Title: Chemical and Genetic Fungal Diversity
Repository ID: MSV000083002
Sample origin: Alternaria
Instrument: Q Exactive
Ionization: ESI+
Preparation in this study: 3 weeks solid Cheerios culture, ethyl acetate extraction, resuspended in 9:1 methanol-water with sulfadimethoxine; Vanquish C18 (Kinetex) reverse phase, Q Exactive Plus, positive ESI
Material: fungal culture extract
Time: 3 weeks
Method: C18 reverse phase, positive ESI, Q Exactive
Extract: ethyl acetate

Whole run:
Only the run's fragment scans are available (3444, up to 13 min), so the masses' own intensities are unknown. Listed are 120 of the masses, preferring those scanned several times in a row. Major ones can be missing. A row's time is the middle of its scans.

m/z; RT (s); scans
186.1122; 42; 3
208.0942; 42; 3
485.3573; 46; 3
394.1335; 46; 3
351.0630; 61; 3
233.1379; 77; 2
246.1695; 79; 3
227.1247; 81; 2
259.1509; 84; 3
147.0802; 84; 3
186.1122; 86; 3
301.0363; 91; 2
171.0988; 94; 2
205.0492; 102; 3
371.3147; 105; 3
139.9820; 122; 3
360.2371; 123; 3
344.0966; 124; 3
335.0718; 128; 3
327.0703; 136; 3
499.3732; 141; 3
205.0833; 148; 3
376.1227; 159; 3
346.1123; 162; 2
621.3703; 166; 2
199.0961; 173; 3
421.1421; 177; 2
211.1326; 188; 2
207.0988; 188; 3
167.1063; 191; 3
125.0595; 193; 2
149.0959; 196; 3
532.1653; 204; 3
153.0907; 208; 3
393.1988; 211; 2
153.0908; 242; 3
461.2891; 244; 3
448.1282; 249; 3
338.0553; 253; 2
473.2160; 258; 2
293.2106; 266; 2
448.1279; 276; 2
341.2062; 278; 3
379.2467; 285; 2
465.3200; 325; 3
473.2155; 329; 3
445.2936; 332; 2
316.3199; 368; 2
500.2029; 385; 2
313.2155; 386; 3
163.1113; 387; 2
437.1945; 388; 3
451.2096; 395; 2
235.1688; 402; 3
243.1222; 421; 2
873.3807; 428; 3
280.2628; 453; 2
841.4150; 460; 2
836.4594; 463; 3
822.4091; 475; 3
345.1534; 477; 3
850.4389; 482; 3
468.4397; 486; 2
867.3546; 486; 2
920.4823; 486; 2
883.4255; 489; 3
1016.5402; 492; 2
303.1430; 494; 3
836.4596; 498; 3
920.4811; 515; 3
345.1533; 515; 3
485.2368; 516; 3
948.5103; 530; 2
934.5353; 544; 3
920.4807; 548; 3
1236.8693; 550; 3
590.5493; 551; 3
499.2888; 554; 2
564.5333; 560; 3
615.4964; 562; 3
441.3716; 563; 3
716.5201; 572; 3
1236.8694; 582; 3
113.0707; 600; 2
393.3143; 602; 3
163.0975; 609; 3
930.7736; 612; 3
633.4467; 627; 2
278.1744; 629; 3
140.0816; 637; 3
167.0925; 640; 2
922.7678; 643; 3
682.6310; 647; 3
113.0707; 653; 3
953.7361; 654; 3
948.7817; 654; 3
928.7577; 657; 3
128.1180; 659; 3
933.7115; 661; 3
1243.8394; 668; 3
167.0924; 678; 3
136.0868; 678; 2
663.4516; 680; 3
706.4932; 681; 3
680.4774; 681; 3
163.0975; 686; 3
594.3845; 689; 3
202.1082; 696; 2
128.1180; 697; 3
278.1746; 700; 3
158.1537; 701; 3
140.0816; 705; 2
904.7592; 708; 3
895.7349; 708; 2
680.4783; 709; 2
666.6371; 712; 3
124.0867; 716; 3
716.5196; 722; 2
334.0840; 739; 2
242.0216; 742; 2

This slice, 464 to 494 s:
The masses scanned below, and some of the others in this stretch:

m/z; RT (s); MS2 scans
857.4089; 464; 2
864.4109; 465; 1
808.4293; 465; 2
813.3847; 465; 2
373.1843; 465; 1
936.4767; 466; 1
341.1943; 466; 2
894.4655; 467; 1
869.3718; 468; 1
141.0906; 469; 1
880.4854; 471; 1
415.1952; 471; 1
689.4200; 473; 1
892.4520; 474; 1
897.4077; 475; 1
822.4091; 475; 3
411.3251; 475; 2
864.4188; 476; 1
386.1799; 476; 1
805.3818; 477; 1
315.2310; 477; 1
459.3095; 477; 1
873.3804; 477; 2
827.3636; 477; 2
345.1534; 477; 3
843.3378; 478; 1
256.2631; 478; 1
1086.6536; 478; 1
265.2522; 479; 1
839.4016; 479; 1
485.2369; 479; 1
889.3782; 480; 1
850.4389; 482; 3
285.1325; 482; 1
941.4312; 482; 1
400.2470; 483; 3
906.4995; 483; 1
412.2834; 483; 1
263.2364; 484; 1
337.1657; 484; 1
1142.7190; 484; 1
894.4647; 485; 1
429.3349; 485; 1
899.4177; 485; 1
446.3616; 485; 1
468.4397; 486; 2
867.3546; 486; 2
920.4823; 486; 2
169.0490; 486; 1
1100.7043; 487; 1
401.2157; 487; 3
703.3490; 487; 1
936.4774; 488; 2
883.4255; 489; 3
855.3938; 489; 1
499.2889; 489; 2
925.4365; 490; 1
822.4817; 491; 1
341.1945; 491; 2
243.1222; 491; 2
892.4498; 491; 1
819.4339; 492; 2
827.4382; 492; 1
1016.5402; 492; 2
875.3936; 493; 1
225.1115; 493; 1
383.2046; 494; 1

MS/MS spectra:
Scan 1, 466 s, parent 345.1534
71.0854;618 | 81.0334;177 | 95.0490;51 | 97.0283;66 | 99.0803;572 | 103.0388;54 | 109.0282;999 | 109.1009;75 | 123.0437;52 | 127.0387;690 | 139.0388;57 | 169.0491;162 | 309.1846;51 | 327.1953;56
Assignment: Ion formula probably C16H25O8+. (p = 0.88).
Peak assignments:
m/z 71.0854 C5H11+
m/z 81.0334 C5H5O+
m/z 95.0490 C6H7O+
m/z 97.0283 C5H5O2+
m/z 99.0803 C6H11O+
m/z 103.0388 C4H7O3+
m/z 109.0282 C6H5O2+
m/z 109.1009 C8H13+
m/z 123.0437 C7H7O2+
m/z 127.0387 C6H7O3+
m/z 139.0388 C7H7O3+
m/z 169.0491 C8H9O4+

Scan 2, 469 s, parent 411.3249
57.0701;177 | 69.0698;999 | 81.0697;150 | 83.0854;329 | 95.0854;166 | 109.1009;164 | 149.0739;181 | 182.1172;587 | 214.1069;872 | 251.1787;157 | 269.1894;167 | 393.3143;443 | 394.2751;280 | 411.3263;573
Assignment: The ion is C28H43O2+. A better scan would help confirm this. (p = 0.92).
Peak assignments:
m/z 57.0701 C4H9+
m/z 69.0698 C5H9+
m/z 81.0697 C6H9+
m/z 83.0854 C6H11+
m/z 95.0854 C7H11+
m/z 109.1009 C8H13+
m/z 251.1787 C19H23+
m/z 269.1894 C19H25O+
m/z 393.3143 C28H41O+ loss of H2O
m/z 411.3263 C28H43O2+ precursor

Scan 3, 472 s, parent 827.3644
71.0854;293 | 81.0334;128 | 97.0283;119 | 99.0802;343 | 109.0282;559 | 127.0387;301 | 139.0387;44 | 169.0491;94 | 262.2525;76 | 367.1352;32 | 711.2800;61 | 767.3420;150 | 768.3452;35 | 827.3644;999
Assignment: Likely formula C38H60O18 ([M+Na]+, ion C38H60NaO18+). (p = 0.85).
Peak assignments:
m/z 71.0854 C5H11+
m/z 81.0334 C5H5O+
m/z 97.0283 C5H5O2+
m/z 99.0802 C6H11O+
m/z 109.0282 C6H5O2+
m/z 127.0387 C6H7O3+
m/z 139.0387 C7H7O3+
m/z 169.0491 C8H9O4+
m/z 367.1352 C16H24NaO8+
m/z 711.2800 C32H48NaO16+
m/z 767.3420 C36H56NaO16+ loss of C2H4O2
m/z 827.3644 C38H60NaO18+ precursor

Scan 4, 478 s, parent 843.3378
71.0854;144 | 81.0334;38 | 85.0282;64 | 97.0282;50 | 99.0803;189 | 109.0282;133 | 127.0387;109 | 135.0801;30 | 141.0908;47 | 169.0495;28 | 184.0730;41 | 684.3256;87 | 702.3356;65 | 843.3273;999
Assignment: Comes out with scan 3, and the two masses fit one molecule, C38H60O18, as [M+Na]+ there and [M+K]+ here. The ion is then C38H60KO18+.
Peak assignments:
m/z 71.0854 C5H11+
m/z 81.0334 C5H5O+
m/z 85.0282 C4H5O2+
m/z 97.0282 C5H5O2+
m/z 99.0803 C6H11O+
m/z 109.0282 C6H5O2+
m/z 127.0387 C6H7O3+
m/z 135.0801 C9H11O+
m/z 141.0908 C8H13O2+
m/z 169.0495 C8H9O4+
m/z 684.3256 C36H53KO10+•
m/z 702.3356 C36H55KO11+•

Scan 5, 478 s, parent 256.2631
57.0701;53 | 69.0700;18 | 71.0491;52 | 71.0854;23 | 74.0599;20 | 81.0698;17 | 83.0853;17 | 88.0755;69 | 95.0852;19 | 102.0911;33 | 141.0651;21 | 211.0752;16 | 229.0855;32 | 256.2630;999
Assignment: [M+H]+ of C16H33NO; probably Palmitamide, CCCCCCCCCCCCCCCC(N)=O or a near isomer. (p = 0.80). Class: Fatty Acyls.
Peak assignments:
m/z 57.0701 C4H9+
m/z 69.0700 C5H9+
m/z 71.0491 C4H7O+
m/z 71.0854 C5H11+
m/z 74.0599 C3H8NO+
m/z 81.0698 C6H9+
m/z 83.0853 C6H11+
m/z 88.0755 C4H10NO+
m/z 95.0852 C7H11+
m/z 102.0911 C5H12NO+
m/z 256.2630 C16H34NO+ precursor
Possible structures for C16H33NO [M+H]+ (probability):
44% Palmitamide, CCCCCCCCCCCCCCCC(N)=O
56% not listed

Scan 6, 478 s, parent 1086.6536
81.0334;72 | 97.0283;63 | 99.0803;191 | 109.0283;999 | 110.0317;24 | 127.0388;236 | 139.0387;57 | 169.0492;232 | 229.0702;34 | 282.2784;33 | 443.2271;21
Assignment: Small ions: 169.0492 C8H9O4+, 139.0387 C7H7O3+, 127.0388 C6H7O3+, 109.0283 C6H5O2+, 99.0803 C6H11O+, 97.0283 C5H5O2+, 81.0334 C5H5O+.

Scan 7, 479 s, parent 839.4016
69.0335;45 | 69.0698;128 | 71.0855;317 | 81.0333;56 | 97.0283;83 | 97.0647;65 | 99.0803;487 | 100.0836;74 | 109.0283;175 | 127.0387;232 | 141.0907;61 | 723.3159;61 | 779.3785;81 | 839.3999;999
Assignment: Likely formula C40H64O17 ([M+Na]+, ion C40H64NaO17+). Another ion of the same compound would help confirm this. (p = 0.87).
Peak assignments:
m/z 69.0335 C4H5O+
m/z 69.0698 C5H9+
m/z 71.0855 C5H11+
m/z 81.0333 C5H5O+
m/z 97.0283 C5H5O2+
m/z 97.0647 C6H9O+
m/z 99.0803 C6H11O+
m/z 109.0283 C6H5O2+
m/z 127.0387 C6H7O3+
m/z 141.0907 C8H13O2+
m/z 723.3159 C34H52NaO15+
m/z 779.3785 C38H60NaO15+ loss of C2H4O2
m/z 839.3999 C40H64NaO17+ precursor

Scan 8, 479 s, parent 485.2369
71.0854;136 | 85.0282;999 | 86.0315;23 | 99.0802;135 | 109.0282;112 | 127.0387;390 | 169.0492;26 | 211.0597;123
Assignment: Ion formula probably C24H37O10+. (p = 0.69).
Peak assignments:
m/z 71.0854 C5H11+
m/z 85.0282 C4H5O2+
m/z 99.0802 C6H11O+
m/z 109.0282 C6H5O2+
m/z 127.0387 C6H7O3+
m/z 211.0597 C10H11O5+

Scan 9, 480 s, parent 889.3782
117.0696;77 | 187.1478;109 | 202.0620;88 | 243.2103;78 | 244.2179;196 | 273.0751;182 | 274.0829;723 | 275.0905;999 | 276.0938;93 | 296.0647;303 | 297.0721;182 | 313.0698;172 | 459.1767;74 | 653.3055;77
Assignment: Small ions: 117.0696 C9H9+.

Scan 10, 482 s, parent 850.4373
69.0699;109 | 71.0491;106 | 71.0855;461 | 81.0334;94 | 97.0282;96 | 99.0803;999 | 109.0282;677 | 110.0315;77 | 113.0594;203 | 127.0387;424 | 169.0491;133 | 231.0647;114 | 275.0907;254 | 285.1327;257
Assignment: Small ions: 169.0491 C8H9O4+, 127.0387 C6H7O3+, 113.0594 C6H9O2+, 109.0282 C6H5O2+, 99.0803 C6H11O+, 97.0282 C5H5O2+, 81.0334 C5H5O+, 71.0855 C5H11+, 71.0491 C4H7O+, 69.0699 C5H9+.

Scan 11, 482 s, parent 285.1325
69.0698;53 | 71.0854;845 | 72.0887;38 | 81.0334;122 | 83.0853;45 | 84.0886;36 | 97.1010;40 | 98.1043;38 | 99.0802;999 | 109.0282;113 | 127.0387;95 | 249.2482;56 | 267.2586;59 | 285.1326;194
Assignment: Ion formula probably C14H21O6+. (p = 0.82).
Peak assignments:
m/z 69.0698 C5H9+
m/z 71.0854 C5H11+
m/z 81.0334 C5H5O+
m/z 83.0853 C6H11+
m/z 99.0802 C6H11O+
m/z 109.0282 C6H5O2+
m/z 127.0387 C6H7O3+
m/z 285.1326 C14H21O6+ precursor
Possible structures for C14H20O6 [M+H]+ (probability):
13% CC(=O)OC1COC2C1OC1OC3(CCCCC3)OC12
87% not listed

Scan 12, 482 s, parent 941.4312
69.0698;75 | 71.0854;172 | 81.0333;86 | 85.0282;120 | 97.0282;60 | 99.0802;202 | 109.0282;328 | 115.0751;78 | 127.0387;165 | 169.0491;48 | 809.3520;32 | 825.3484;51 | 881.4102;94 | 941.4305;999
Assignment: Precursor loses C2H4O2 to 881.4102. Small ions: 169.0491 C8H9O4+, 127.0387 C6H7O3+, 115.0751 C6H11O2+, 109.0282 C6H5O2+, 99.0802 C6H11O+, 97.0282 C5H5O2+, 85.0282 C4H5O2+, 81.0333 C5H5O+, 71.0854 C5H11+, 69.0698 C5H9+.

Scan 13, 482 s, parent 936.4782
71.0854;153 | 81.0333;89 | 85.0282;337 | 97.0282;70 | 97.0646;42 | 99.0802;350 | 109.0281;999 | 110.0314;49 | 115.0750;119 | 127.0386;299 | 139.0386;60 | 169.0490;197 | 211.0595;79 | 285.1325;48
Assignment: Ion formula probably C44H74NO20+. (p = 0.70).
Peak assignments:
m/z 71.0854 C5H11+
m/z 81.0333 C5H5O+
m/z 85.0282 C4H5O2+
m/z 97.0282 C5H5O2+
m/z 97.0646 C6H9O+
m/z 99.0802 C6H11O+
m/z 109.0281 C6H5O2+
m/z 115.0750 C6H11O2+
m/z 127.0386 C6H7O3+
m/z 139.0386 C7H7O3+
m/z 169.0490 C8H9O4+
m/z 211.0595 C10H11O5+
m/z 285.1325 C14H21O6+

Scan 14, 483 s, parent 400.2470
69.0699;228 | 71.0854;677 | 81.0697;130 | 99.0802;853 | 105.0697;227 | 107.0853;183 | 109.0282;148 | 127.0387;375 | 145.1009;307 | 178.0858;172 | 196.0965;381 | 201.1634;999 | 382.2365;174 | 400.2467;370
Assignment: Likely formula C24H33NO4 ([M+H]+, ion C24H34NO4+). (p = 0.89).
Peak assignments:
m/z 69.0699 C5H9+
m/z 71.0854 C5H11+
m/z 81.0697 C6H9+
m/z 99.0802 C6H11O+
m/z 105.0697 C8H9+
m/z 107.0853 C8H11+
m/z 109.0282 C6H5O2+
m/z 127.0387 C6H7O3+
m/z 145.1009 C11H13+
m/z 178.0858 C10H12NO2+
m/z 196.0965 C10H14NO3+
m/z 201.1634 C15H21+
m/z 382.2365 C24H32NO3+ loss of H2O
m/z 400.2467 C24H34NO4+ precursor
Possible structures for C24H33NO4 [M+H]+ (probability):
29% CC=CC=CC1C=CC2CC(C)CCC2C1(C)C(=O)C1C(=O)NC(C(C)O)C1=O
20% CC=CC=CC1C=CC2CC(C)CCC2C1(C)C(O)=C1C(=O)C(CO)N(C)C1=O
51% not listed

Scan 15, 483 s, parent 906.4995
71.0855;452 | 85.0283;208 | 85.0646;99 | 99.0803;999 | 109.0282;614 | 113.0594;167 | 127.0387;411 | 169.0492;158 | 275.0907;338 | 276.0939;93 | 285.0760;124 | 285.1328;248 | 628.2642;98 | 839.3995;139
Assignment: Small ions: 169.0492 C8H9O4+, 127.0387 C6H7O3+, 113.0594 C6H9O2+, 109.0282 C6H5O2+, 99.0803 C6H11O+, 85.0646 C5H9O+, 85.0283 C4H5O2+, 71.0855 C5H11+.

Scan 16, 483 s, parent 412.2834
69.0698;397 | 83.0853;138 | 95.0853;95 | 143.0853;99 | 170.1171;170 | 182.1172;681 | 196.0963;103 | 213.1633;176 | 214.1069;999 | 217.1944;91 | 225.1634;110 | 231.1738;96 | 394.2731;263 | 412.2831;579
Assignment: The ion is C26H38NO3+. (p = 0.99). Class: Prenol lipids.
Peak assignments:
m/z 69.0698 C5H9+
m/z 83.0853 C6H11+
m/z 95.0853 C7H11+
m/z 143.0853 C11H11+
m/z 170.1171 C9H16NO2+
m/z 182.1172 C10H16NO2+
m/z 196.0963 C10H14NO3+
m/z 213.1633 C16H21+
m/z 217.1944 C16H25+
m/z 225.1634 C17H21+
m/z 231.1738 C16H23O+
m/z 394.2731 C26H36NO2+ loss of H2O
m/z 412.2831 C26H38NO3+ precursor

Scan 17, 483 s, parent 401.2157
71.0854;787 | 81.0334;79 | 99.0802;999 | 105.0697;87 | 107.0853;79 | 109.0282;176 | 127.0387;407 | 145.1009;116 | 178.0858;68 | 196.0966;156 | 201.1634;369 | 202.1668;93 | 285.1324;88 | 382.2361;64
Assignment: Likely formula C20H32O8 ([M+H]+, ion C20H33O8+). (p = 0.74).
Peak assignments:
m/z 71.0854 C5H11+
m/z 81.0334 C5H5O+
m/z 99.0802 C6H11O+
m/z 105.0697 C8H9+
m/z 107.0853 C8H11+
m/z 109.0282 C6H5O2+
m/z 127.0387 C6H7O3+
m/z 145.1009 C11H13+
m/z 201.1634 C15H21+
m/z 285.1324 C14H21O6+

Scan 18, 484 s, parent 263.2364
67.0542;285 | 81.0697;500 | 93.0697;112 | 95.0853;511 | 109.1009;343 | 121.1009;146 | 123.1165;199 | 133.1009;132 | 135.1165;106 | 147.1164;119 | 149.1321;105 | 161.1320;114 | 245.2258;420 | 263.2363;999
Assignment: The ion is C18H31O+. (p = 1.00). Class: Fatty Acyls.
Peak assignments:
m/z 67.0542 C5H7+
m/z 81.0697 C6H9+
m/z 93.0697 C7H9+
m/z 95.0853 C7H11+
m/z 109.1009 C8H13+
m/z 121.1009 C9H13+
m/z 123.1165 C9H15+
m/z 133.1009 C10H13+
m/z 135.1165 C10H15+
m/z 147.1164 C11H15+
m/z 149.1321 C11H17+
m/z 161.1320 C12H17+
m/z 245.2258 C18H29+ loss of H2O
m/z 263.2363 C18H31O+ precursor

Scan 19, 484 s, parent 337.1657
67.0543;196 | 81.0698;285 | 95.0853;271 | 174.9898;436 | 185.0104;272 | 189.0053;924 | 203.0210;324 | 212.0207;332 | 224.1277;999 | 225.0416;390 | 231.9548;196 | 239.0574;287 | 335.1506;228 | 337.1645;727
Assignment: Likely metal adduct ion. (p = 0.54)

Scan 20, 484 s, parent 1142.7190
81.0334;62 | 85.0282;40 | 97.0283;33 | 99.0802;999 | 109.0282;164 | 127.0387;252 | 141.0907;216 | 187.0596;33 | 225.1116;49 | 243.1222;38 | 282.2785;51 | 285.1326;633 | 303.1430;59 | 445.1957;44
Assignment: Small ions: 141.0907 C8H13O2+, 127.0387 C6H7O3+, 109.0282 C6H5O2+, 99.0802 C6H11O+, 81.0334 C5H5O+.

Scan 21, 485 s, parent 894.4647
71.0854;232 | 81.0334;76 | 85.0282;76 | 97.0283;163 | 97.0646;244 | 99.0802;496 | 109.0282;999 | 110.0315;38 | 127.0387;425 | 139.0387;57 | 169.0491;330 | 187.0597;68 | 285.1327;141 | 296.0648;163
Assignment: Ion formula probably C42H72NO19+. (p = 0.55).
Peak assignments:
m/z 71.0854 C5H11+
m/z 81.0334 C5H5O+
m/z 85.0282 C4H5O2+
m/z 97.0283 C5H5O2+
m/z 97.0646 C6H9O+
m/z 99.0802 C6H11O+
m/z 109.0282 C6H5O2+
m/z 127.0387 C6H7O3+
m/z 139.0387 C7H7O3+
m/z 169.0491 C8H9O4+
m/z 187.0597 C8H11O5+
m/z 285.1327 C14H21O6+

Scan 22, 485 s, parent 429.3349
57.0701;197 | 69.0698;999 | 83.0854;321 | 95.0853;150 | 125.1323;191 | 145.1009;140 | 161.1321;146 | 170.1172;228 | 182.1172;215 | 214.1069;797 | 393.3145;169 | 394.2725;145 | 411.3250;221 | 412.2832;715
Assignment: Likely formula C28H44O3 ([M+H]+, ion C28H45O3+). (p = 0.76).
Peak assignments:
m/z 57.0701 C4H9+
m/z 69.0698 C5H9+
m/z 83.0854 C6H11+
m/z 95.0853 C7H11+
m/z 125.1323 C9H17+
m/z 145.1009 C11H13+
m/z 161.1321 C12H17+
m/z 393.3145 C28H41O+ loss of 2 H2O
m/z 411.3250 C28H43O2+ loss of H2O
Possible structures for C28H44O3 [M+H]+ (probability):
16% Ergosterol peroxide, CC(C)C(C)C=CC(C)C1CCC2C1(C)CCC1C23C=CC2(CC(O)CCC12C)OO3
6% 3beta,5alpha-dihydroxyergosta-7,22-dien-6-one, CC(C)C(C)C=CC(C)C1CCC2C3=CC(=O)C4(O)CC(O)CCC4(C)C3CCC21C
78% not listed

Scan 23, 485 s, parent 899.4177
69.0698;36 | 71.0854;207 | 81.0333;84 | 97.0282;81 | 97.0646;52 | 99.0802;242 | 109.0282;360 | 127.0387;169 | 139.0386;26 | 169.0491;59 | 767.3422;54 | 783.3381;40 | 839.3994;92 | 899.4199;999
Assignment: Ion formula probably C42H68NaO19+. (p = 0.56).
Peak assignments:
m/z 69.0698 C5H9+
m/z 71.0854 C5H11+
m/z 81.0333 C5H5O+
m/z 97.0282 C5H5O2+
m/z 97.0646 C6H9O+
m/z 99.0802 C6H11O+
m/z 109.0282 C6H5O2+
m/z 127.0387 C6H7O3+
m/z 139.0386 C7H7O3+
m/z 169.0491 C8H9O4+
m/z 767.3422 C36H56NaO16+
m/z 783.3381 C36H56NaO17+
m/z 839.3994 C40H64NaO17+ loss of C2H4O2
m/z 899.4199 C42H68NaO19+ precursor

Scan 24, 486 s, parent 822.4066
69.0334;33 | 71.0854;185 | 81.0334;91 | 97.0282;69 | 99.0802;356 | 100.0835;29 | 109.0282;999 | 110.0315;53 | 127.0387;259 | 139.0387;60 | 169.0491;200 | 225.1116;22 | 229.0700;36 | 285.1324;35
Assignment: This mass peaks at the same time as that of scan 3, and the two masses fit one molecule, C38H60O18, as [M+Na]+ there and [M+NH4]+ here. The ion is then C38H64NO18+.
Peak assignments:
m/z 71.0854 C5H11+
m/z 81.0334 C5H5O+
m/z 97.0282 C5H5O2+
m/z 99.0802 C6H11O+
m/z 109.0282 C6H5O2+
m/z 127.0387 C6H7O3+
m/z 139.0387 C7H7O3+
m/z 169.0491 C8H9O4+

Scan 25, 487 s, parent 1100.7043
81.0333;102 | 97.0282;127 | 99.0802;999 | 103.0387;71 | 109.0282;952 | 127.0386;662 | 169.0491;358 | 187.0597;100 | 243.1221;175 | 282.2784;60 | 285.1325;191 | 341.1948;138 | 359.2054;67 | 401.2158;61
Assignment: Small ions: 127.0386 C6H7O3+, 109.0282 C6H5O2+, 103.0387 C4H7O3+, 99.0802 C6H11O+, 97.0282 C5H5O2+, 81.0333 C5H5O+.

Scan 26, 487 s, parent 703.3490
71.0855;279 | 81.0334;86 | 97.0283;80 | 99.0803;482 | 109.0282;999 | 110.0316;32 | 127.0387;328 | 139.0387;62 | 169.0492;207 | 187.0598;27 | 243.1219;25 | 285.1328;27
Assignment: Small ions: 169.0492 C8H9O4+, 139.0387 C7H7O3+, 127.0387 C6H7O3+, 109.0282 C6H5O2+, 99.0803 C6H11O+, 97.0283 C5H5O2+, 81.0334 C5H5O+, 71.0855 C5H11+. Tentative formulas, best first: C32H56NaO15+ 0.15.

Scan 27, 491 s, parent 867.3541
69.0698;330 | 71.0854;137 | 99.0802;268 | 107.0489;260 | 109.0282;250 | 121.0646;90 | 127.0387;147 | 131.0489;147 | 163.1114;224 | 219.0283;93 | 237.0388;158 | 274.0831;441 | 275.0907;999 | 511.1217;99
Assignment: Small ions: 163.1114 C11H15O+, 127.0387 C6H7O3+, 121.0646 C8H9O+, 109.0282 C6H5O2+, 107.0489 C7H7O+, 99.0802 C6H11O+, 71.0854 C5H11+, 69.0698 C5H9+.

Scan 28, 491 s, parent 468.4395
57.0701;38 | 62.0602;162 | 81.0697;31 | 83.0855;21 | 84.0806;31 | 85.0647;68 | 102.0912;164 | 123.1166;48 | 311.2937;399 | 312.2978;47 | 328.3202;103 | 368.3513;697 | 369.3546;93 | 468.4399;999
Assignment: [M+H]+ of C29H57NO3; probably CCCCCCCCCCCCCCCCCC(=O)OCCN1C(C)(C)CC(O)CC1(C)C or a near isomer. (p = 0.71). Class: Fatty Acyls.
Peak assignments:
m/z 57.0701 C4H9+
m/z 62.0602 C2H8NO+
m/z 81.0697 C6H9+
m/z 84.0806 C5H10N+
m/z 85.0647 C5H9O+
m/z 102.0912 C5H12NO+
m/z 123.1166 C9H15+
m/z 311.2937 C20H39O2+
m/z 328.3202 C20H42NO2+
m/z 368.3513 C23H46NO2+
m/z 468.4399 C29H58NO3+ precursor

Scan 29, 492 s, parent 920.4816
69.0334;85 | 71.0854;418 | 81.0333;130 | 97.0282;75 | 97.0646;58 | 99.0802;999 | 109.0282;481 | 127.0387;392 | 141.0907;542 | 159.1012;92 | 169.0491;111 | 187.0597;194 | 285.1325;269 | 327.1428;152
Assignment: Likely formula C44H70O19 ([M+NH4]+, ion C44H74NO19+). A better scan would help confirm this. (p = 0.83).
Peak assignments:
m/z 69.0334 C4H5O+
m/z 71.0854 C5H11+
m/z 81.0333 C5H5O+
m/z 97.0282 C5H5O2+
m/z 97.0646 C6H9O+
m/z 99.0802 C6H11O+
m/z 109.0282 C6H5O2+
m/z 127.0387 C6H7O3+
m/z 141.0907 C8H13O2+
m/z 159.1012 C8H15O3+
m/z 169.0491 C8H9O4+
m/z 187.0597 C8H11O5+
m/z 285.1325 C14H21O6+
m/z 327.1428 C16H23O7+

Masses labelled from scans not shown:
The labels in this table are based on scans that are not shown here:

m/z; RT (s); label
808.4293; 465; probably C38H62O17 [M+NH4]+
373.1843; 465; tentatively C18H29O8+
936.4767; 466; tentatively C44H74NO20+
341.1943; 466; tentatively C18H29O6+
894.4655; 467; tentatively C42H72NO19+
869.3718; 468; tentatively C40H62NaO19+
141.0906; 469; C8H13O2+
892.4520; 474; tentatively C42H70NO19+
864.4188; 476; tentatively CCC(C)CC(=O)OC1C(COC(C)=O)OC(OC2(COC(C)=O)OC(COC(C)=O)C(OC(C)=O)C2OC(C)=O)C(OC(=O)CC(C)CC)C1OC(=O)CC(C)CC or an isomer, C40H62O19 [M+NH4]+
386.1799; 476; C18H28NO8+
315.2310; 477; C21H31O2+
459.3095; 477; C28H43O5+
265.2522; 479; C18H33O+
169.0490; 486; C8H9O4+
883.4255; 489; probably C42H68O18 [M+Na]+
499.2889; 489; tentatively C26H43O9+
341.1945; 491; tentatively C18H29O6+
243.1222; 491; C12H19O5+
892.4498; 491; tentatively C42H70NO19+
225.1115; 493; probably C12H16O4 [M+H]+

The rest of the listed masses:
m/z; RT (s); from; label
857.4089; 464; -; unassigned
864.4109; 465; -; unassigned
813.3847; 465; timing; probably [M+Na]+ of the molecule that gives 808.4293 (C38H62O17)
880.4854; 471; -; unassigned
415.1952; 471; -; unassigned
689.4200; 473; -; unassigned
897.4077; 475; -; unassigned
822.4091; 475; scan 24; probably C38H60O18 [M+NH4]+
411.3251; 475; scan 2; probably C28H43O2+
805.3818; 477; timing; probably [M+H]+ of the molecule that gives 822.4091 (C38H60O18)
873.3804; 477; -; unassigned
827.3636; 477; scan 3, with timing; probably [M+Na]+ of the molecule that gives 822.4091 (C38H60O18)
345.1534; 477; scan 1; tentatively C16H25O8+
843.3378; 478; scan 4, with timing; probably [M+K]+ of the molecule that gives 822.4091 (C38H60O18)
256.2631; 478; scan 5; likely Palmitamide or an isomer, C16H33NO [M+H]+, usually a lab contaminant
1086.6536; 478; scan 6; unassigned
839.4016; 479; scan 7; probably C40H64O17 [M+Na]+
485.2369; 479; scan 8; tentatively C24H37O10+
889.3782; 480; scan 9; unassigned
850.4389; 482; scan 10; unassigned
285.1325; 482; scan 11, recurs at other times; tentatively C14H21O6+ (perhaps background, or a peak's tail)
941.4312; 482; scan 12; unassigned
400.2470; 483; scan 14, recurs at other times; probably C24H33NO4 [M+H]+ (perhaps background, or a peak's tail)
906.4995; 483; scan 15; unassigned
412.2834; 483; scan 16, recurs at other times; C26H38NO3+ (perhaps background, or a peak's tail)
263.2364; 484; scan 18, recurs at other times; C18H31O+ (perhaps background, or a peak's tail)
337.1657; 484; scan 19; probably a metal adduct ion
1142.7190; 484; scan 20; unassigned
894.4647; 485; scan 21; tentatively C42H72NO19+
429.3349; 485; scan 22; probably C28H44O3 [M+H]+
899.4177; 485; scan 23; tentatively C42H68NaO19+
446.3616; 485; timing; probably [M+NH4]+ of the molecule that gives 429.3349 (C28H44O3)
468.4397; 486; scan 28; likely CCCCCCCCCCCCCCCCCC(=O)OCCN1C(C)(C)CC(O)CC1(C)C or an isomer, C29H57NO3 [M+H]+, usually a lab contaminant
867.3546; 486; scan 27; unassigned
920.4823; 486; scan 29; probably C44H70O19 [M+NH4]+
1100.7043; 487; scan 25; unassigned
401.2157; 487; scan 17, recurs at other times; probably C20H32O8 [M+H]+ (perhaps background, or a peak's tail)
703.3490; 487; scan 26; unassigned
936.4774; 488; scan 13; tentatively C44H74NO20+
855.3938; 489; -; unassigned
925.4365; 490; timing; probably [M+Na]+ of the molecule that gives 920.4823 (C44H70O19)
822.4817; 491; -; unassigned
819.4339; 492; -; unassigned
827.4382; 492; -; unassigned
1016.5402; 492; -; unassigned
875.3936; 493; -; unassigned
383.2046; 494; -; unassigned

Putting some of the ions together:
- At 465 s, 2 masses probably come from one molecule, C38H62O17: 808.4293 [M+NH4]+ and 813.3847 [M+Na]+.
- At 475 s, 4 masses probably come from one molecule, C38H60O18: 822.4091 [M+NH4]+, 805.3818 [M+H]+, 827.3636 [M+Na]+ and 843.3378 [M+K]+.
- At 485 s, 2 masses probably come from one molecule, C28H44O3: 429.3349 [M+H]+ and 446.3616 [M+NH4]+.
- At 486 s, 2 masses probably come from one molecule, C44H70O19: 920.4823 [M+NH4]+ and 925.4365 [M+Na]+.